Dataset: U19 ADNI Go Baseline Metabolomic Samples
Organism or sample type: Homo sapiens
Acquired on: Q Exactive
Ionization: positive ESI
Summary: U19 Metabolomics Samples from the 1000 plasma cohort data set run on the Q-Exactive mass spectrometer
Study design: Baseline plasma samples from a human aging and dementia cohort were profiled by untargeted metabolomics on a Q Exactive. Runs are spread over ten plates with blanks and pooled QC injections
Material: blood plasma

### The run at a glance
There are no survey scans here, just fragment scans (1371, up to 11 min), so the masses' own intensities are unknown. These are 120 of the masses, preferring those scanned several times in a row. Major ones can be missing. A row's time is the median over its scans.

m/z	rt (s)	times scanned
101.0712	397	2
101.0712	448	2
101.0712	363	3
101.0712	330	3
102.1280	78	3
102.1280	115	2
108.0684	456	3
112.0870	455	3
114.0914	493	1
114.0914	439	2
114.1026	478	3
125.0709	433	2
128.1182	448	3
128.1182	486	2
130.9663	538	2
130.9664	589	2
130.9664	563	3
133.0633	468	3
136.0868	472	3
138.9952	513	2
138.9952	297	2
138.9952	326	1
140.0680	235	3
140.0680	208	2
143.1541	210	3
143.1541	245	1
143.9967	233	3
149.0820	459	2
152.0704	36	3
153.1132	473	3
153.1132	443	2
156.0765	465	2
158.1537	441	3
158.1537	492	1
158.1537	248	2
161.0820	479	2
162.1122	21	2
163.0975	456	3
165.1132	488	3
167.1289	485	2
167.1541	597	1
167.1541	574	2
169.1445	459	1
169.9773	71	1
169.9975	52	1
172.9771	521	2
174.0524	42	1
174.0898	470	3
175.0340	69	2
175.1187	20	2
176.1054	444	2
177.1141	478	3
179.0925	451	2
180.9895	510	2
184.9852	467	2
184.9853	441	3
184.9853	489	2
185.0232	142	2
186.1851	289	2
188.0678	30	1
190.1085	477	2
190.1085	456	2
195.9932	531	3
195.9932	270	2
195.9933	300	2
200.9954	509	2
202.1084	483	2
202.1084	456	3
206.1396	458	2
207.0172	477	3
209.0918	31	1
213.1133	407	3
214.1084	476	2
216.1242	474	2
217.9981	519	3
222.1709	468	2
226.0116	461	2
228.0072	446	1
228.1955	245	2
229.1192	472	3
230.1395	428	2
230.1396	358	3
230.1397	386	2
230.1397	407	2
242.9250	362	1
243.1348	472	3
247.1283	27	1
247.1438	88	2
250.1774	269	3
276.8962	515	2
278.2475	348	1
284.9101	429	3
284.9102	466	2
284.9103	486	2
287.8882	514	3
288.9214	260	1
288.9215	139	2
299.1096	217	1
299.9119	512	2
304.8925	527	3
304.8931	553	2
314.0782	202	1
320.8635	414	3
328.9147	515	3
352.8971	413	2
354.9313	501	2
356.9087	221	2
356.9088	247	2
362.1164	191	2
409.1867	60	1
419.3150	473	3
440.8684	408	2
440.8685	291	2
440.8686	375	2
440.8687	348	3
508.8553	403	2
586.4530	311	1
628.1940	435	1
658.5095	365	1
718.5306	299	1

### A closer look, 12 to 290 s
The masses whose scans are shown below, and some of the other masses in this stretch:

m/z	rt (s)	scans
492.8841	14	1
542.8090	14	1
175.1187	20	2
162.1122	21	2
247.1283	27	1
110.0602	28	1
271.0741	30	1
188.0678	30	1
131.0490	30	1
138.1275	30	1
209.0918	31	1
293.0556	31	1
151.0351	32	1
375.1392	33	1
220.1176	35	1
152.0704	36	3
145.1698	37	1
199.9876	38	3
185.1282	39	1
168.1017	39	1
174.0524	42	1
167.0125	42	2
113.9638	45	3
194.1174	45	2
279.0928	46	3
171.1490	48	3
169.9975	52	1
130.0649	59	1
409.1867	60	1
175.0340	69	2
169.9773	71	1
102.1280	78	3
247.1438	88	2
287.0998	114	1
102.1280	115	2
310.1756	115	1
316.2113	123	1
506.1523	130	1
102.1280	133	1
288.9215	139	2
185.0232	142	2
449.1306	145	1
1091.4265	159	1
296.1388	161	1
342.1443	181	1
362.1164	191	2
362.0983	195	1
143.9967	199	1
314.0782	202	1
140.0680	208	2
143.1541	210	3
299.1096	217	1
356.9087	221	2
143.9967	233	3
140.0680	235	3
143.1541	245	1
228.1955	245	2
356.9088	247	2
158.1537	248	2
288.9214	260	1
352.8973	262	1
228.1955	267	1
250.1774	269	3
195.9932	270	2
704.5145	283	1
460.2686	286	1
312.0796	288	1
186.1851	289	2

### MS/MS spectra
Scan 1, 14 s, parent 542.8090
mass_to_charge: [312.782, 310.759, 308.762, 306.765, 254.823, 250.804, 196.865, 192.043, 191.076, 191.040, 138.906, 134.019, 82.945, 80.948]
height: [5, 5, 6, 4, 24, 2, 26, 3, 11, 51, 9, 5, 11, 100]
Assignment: Likely inorganic or metal-containing ion. Estimated probability 0.65.

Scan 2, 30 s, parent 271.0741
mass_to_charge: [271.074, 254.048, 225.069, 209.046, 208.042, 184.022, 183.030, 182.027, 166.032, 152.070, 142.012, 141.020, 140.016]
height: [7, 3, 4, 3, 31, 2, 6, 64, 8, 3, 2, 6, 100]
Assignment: [M+H]+ of C11H14N2O4S, probably 3-(Cystein-S-yl)paracetamol, CC(=O)Nc1ccc(O)c(SCC(N)C(=O)O)c1. Estimated probability 0.76. Class: Carboxylic acids and derivatives.
Chance of each structure for C11H14N2O4S [M+H]+: 3-(Cystein-S-yl)paracetamol, CC(=O)Nc1ccc(O)c(SCC(N)C(=O)O)c1 (0.76); not listed (0.24)
Fragment ions: 271.074: C11H15N2O4S+ precursor; 225.069: C10H13N2O2S+; 208.042: C10H10NO2S+; 182.027: C8H8NO2S+; 166.032: C8H8NOS+; 140.016: C6H6NOS+

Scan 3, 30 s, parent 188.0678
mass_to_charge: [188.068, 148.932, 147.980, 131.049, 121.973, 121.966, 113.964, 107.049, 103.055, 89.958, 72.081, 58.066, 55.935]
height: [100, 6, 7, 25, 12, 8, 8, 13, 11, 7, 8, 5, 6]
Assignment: Tentative composition C9H11NNaO2+. This scan alone may not settle the call.

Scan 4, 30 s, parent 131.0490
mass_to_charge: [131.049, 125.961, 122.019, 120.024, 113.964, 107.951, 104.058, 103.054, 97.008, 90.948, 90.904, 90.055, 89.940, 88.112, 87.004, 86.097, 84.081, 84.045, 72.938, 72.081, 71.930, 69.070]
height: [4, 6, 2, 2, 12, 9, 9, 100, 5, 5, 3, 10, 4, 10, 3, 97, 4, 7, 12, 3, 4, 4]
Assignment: Neutral losses: CO to 103.054. Fragments with one fitting formula: 103.054 C8H7+.

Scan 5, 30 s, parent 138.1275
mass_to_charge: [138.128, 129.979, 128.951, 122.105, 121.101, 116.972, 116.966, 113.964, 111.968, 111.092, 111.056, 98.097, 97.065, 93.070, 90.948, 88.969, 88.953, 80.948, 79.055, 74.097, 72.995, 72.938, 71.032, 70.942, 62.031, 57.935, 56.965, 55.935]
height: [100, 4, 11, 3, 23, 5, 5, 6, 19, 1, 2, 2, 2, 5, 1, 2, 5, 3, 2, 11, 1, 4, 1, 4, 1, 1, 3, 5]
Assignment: Ion formula C9H16N+; adduct and structure open.

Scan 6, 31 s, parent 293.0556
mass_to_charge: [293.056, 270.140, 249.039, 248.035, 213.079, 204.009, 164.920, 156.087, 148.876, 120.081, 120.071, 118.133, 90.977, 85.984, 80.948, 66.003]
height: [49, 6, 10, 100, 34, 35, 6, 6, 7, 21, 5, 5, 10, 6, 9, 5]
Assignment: Elutes with scan 2, and the two masses fit one molecule, C11H14N2O4S, as [M+H]+ there and [M+Na]+ here. [M+Na]+ of C11H14N2O4S; best candidate, uncertain: 3-(Cystein-S-yl)paracetamol, CC(=O)Nc1ccc(O)c(SCC(N)C(=O)O)c1. Another ion of the same compound would help confirm this. Estimated probability 0.69.
Fragment ions: 293.056: C11H14N2NaO4S+ precursor; 248.035: C10H11NNaO3S+; 204.009: C8H7NNaO2S+; 120.081: C8H10N+

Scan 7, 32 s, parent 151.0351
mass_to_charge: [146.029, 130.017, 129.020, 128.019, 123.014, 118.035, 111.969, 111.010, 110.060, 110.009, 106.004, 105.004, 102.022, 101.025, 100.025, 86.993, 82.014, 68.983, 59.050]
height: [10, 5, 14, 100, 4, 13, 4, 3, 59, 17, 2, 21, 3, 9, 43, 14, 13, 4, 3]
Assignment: Probably not a sample metabolite as such: magnesium adduct ion, MgC5H7N2O2+. This scan alone may not settle the call. Estimated probability 0.77.

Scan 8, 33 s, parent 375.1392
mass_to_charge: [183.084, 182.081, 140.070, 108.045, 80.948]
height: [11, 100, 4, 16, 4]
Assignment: [M+NH4]+ of C15H19NO9; a weak lead is COc1cc(NC(C)=O)ccc1OC1OC(C(=O)O)C(O)C(O)C1O or something close to it. Estimated probability 0.62.
Fragment ions: 182.081: C9H12NO3+; 108.045: C6H6NO+

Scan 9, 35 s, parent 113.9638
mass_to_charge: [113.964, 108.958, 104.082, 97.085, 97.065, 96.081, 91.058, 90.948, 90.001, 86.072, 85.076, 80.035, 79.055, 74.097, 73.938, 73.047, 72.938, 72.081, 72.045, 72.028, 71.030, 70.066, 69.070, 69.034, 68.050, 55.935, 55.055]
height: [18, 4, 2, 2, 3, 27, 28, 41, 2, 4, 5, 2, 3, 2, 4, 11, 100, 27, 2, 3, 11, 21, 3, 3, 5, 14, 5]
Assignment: Probably not a sample metabolite as such: iron adduct ion, FeC2H4NO+. Estimated probability 0.97.

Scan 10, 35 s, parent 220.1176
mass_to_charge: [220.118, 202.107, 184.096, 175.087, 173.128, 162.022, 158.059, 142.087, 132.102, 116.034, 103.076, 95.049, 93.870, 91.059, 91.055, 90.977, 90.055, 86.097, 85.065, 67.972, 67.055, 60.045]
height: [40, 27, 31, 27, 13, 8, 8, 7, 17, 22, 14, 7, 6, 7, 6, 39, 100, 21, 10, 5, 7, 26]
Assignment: [M+H]+ of C9H17NO5, probably pantothenic acid, CC(C)(CO)C(O)C(=O)NCCC(=O)O. Estimated probability 0.85.
Chance of each structure for C9H17NO5 [M+H]+: pantothenic acid, CC(C)(CO)C(O)C(=O)NCCC(=O)O (0.85); not listed (0.15)
Fragment ions: 220.118: C9H18NO5+ precursor; 202.107: C9H16NO4+; 184.096: C9H14NO3+; 142.087: C7H12NO2+; 132.102: C6H14NO2+; 116.034: C4H6NO3+; 103.076: C5H11O2+; 95.049: C6H7O+; 91.055: C7H7+; 90.055: C3H8NO2+; 86.097: C5H12N+; 85.065: C5H9O+; 67.055: C5H7+; 60.045: C2H6NO+

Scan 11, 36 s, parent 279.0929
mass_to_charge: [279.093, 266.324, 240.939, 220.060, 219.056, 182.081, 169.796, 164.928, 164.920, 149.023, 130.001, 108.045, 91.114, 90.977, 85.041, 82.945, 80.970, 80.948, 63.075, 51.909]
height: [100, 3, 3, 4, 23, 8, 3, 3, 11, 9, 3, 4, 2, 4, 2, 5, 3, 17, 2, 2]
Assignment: Tentative composition C18H16OP+. This scan alone may not settle the call.

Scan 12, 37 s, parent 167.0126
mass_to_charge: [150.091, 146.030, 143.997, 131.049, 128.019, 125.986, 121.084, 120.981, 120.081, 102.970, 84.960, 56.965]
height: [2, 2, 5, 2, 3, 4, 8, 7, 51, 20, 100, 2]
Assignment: Probably not a sample metabolite as such: calcium adduct ion, CaC5H7N2O2+. Estimated probability 0.86.

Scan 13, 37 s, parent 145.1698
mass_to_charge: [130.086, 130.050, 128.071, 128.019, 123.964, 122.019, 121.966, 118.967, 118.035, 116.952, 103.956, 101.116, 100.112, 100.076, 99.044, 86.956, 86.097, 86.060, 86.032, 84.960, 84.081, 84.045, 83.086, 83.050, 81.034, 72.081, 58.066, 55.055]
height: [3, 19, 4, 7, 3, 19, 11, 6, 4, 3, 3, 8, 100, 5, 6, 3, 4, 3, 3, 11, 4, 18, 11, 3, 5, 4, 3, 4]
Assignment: Ion C8H21N2+, likely [M+H]+ of C8H20N2; structure open. Estimated probability 0.89.
Fragment ions: 100.112: C6H14N+; 72.081: C4H10N+

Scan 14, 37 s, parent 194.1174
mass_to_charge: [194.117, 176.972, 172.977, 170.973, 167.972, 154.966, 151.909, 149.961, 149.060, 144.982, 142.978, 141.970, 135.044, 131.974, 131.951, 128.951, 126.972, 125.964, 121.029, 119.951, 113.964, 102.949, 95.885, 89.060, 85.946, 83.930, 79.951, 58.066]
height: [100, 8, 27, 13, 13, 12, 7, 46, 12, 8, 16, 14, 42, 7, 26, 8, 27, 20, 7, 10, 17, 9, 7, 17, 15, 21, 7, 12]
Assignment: Ion formula C11H16NO2+; adduct and structure open. This scan alone may not settle the call. Some main peaks are unassigned, so the spectrum may be mixed.

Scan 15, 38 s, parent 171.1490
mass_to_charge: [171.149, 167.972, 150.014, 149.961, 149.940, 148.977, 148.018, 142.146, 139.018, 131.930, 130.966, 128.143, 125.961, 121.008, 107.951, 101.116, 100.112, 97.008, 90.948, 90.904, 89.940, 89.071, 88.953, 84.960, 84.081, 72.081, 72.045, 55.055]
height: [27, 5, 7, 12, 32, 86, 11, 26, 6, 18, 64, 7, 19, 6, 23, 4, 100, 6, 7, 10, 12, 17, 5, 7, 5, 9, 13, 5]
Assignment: Ion C9H19N2O+, likely [M+H]+ of C9H18N2O; structure open. Some main peaks are unassigned, so the spectrum may be mixed.

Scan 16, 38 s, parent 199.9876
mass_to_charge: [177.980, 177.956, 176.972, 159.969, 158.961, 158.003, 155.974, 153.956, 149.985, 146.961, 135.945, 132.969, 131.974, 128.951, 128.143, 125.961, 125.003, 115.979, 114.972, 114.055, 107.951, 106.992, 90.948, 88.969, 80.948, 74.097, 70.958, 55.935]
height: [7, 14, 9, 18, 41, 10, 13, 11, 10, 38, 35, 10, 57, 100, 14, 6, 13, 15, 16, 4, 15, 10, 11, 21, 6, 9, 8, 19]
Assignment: Likely inorganic or metal-containing ion. Estimated probability 0.80.

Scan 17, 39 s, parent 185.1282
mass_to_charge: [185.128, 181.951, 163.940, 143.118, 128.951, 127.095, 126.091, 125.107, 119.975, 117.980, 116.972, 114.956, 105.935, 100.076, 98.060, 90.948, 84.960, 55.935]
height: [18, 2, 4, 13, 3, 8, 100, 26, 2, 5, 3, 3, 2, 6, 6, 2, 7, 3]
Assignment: [M+H]+ of C9H16N2O2; best candidate, uncertain: N-[3-(2-oxopyrrolidin-1-yl)propyl]acetamide, CC(=O)NCCCN1CCCC1=O. Estimated probability 0.51.
Chance of each structure for C9H16N2O2 [M+H]+: N-[3-(2-oxopyrrolidin-1-yl)propyl]acetamide, CC(=O)NCCCN1CCCC1=O (0.51); not listed (0.49)
Fragment ions: 185.128: C9H17N2O2+ precursor; 143.118: C7H15N2O+; 126.091: C7H12NO+; 125.107: C7H13N2+; 100.076: C5H10NO+; 98.060: C5H8NO+

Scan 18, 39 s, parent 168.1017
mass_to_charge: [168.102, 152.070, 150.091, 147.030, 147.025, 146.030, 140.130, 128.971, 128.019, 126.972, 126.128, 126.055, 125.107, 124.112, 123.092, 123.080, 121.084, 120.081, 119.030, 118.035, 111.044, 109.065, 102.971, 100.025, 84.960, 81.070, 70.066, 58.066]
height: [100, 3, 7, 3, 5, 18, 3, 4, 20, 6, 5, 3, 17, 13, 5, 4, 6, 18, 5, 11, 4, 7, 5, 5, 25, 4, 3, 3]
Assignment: Tentative composition C9H14NO2+.

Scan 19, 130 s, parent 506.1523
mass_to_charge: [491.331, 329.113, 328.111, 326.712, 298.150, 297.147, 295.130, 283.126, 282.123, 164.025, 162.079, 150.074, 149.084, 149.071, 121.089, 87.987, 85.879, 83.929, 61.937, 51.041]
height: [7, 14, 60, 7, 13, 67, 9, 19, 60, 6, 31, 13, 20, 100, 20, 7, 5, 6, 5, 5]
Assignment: Formula candidates: C24H25N3NaO8+ 0.14.

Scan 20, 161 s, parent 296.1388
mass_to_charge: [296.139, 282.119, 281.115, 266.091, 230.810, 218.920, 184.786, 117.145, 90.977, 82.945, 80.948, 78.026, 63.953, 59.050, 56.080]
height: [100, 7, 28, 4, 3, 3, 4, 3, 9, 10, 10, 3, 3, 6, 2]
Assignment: Ion C17H18N3O2+, likely [M+H]+ of C17H17N3O2; structure open.

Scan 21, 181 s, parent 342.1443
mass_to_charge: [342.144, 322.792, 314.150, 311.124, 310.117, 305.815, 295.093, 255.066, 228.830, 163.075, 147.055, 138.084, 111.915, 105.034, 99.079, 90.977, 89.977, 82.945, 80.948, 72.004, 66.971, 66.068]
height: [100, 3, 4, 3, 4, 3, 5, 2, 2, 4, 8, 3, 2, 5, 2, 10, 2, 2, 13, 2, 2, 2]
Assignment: Neutral losses: CO to 314.150. Fragments with one fitting formula: 147.055 C8H7N2O+.

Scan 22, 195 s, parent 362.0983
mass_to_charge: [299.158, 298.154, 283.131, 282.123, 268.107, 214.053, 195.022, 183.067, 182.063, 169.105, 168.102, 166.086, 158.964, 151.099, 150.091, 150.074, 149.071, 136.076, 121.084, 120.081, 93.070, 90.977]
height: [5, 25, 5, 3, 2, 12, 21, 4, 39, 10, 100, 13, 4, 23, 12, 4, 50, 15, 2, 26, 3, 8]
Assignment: Formula candidates: C17H20N3O2S2+ 0.75. The first would be C17H19N3O2S2 as [M+H]+. If C17H20N3O2S2+: assigned product ions: 298.154 C17H20N3O2+, 182.063 C9H12NOS+, 168.102 C9H14NO2+, 166.086 C9H12NO2+, 150.091 C9H12NO+, 149.071 C8H9N2O+, 136.076 C8H10NO+, 120.081 C8H10N+.

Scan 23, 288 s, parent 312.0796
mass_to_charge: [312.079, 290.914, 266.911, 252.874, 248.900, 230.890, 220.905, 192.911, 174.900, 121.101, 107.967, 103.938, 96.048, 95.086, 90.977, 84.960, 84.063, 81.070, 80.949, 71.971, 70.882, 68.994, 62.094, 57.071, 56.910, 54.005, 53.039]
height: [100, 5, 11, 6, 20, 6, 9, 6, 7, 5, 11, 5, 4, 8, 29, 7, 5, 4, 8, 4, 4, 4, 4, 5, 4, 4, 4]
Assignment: Fragments with one fitting formula: 95.086 C7H11+, 53.039 C4H5+.

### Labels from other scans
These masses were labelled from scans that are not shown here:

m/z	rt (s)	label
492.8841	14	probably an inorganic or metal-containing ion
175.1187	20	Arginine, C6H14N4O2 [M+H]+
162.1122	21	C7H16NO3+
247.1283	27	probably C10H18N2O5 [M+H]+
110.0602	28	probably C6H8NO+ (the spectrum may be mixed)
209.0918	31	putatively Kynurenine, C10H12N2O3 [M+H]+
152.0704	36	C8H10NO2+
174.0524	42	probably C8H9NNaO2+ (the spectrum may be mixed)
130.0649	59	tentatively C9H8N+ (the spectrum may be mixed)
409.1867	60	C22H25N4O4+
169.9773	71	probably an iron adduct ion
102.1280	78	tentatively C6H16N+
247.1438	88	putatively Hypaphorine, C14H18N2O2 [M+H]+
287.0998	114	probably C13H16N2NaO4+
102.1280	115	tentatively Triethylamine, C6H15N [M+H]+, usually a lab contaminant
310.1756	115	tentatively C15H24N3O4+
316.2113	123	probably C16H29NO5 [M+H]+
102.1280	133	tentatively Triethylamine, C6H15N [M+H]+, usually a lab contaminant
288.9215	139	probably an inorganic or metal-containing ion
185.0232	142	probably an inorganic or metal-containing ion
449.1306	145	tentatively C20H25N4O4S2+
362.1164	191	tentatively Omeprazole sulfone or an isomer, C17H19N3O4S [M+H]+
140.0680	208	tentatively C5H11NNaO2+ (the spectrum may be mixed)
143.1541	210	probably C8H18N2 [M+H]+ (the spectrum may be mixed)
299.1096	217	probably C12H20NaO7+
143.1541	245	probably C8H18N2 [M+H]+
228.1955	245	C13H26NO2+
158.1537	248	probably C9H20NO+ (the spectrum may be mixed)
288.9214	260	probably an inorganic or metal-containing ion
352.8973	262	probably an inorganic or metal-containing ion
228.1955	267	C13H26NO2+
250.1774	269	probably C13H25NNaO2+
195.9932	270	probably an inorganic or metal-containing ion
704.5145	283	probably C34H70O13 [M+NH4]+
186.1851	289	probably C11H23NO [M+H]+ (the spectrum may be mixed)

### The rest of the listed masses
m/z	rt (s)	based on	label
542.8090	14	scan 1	probably an inorganic or metal-containing ion
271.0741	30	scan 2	likely 3-(Cystein-S-yl)paracetamol, C11H14N2O4S [M+H]+
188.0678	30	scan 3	tentatively C9H11NNaO2+
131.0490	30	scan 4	unlabelled
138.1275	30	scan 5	probably C9H16N+
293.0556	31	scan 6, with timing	probably [M+Na]+ of the molecule that gives 271.0741 (likely 3-(Cystein-S-yl)paracetamol)
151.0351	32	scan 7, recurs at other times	probably a magnesium adduct ion (perhaps background, or a peak's tail)
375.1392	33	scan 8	tentatively COc1cc(NC(C)=O)ccc1OC1OC(C(=O)O)C(O)C(O)C1O or an isomer, C15H19NO9 [M+NH4]+
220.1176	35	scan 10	likely pantothenic acid, C9H17NO5 [M+H]+
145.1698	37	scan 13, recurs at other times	probably C8H20N2 [M+H]+ (perhaps background, or a peak's tail)
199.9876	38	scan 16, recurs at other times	probably an inorganic or metal-containing ion (perhaps background, or a peak's tail)
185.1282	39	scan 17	tentatively N-[3-(2-oxopyrrolidin-1-yl)propyl]acetamide, C9H16N2O2 [M+H]+
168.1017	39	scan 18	tentatively C9H14NO2+
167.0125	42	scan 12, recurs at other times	probably a calcium adduct ion (perhaps background, or a peak's tail)
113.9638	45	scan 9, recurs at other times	probably an iron adduct ion (perhaps background, or a peak's tail)
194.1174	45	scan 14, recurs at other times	probably C11H16NO2+ (the spectrum may be mixed) (perhaps background, or a peak's tail)
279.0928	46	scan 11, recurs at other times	tentatively C18H16OP+ (perhaps background, or a peak's tail)
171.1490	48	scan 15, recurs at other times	probably C9H18N2O [M+H]+ (the spectrum may be mixed) (perhaps background, or a peak's tail)
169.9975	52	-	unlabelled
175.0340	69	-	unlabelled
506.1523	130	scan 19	unlabelled
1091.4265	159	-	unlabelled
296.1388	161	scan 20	probably C17H17N3O2 [M+H]+
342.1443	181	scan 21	unlabelled
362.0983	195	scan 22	unlabelled
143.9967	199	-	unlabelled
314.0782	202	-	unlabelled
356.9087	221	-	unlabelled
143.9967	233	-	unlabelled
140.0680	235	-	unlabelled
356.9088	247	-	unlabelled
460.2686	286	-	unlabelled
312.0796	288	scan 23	unlabelled

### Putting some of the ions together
- At 30 s, 2 masses probably come from one molecule, likely 3-(Cystein-S-yl)paracetamol (C11H14N2O4S): 271.0741 [M+H]+ and 293.0556 [M+Na]+.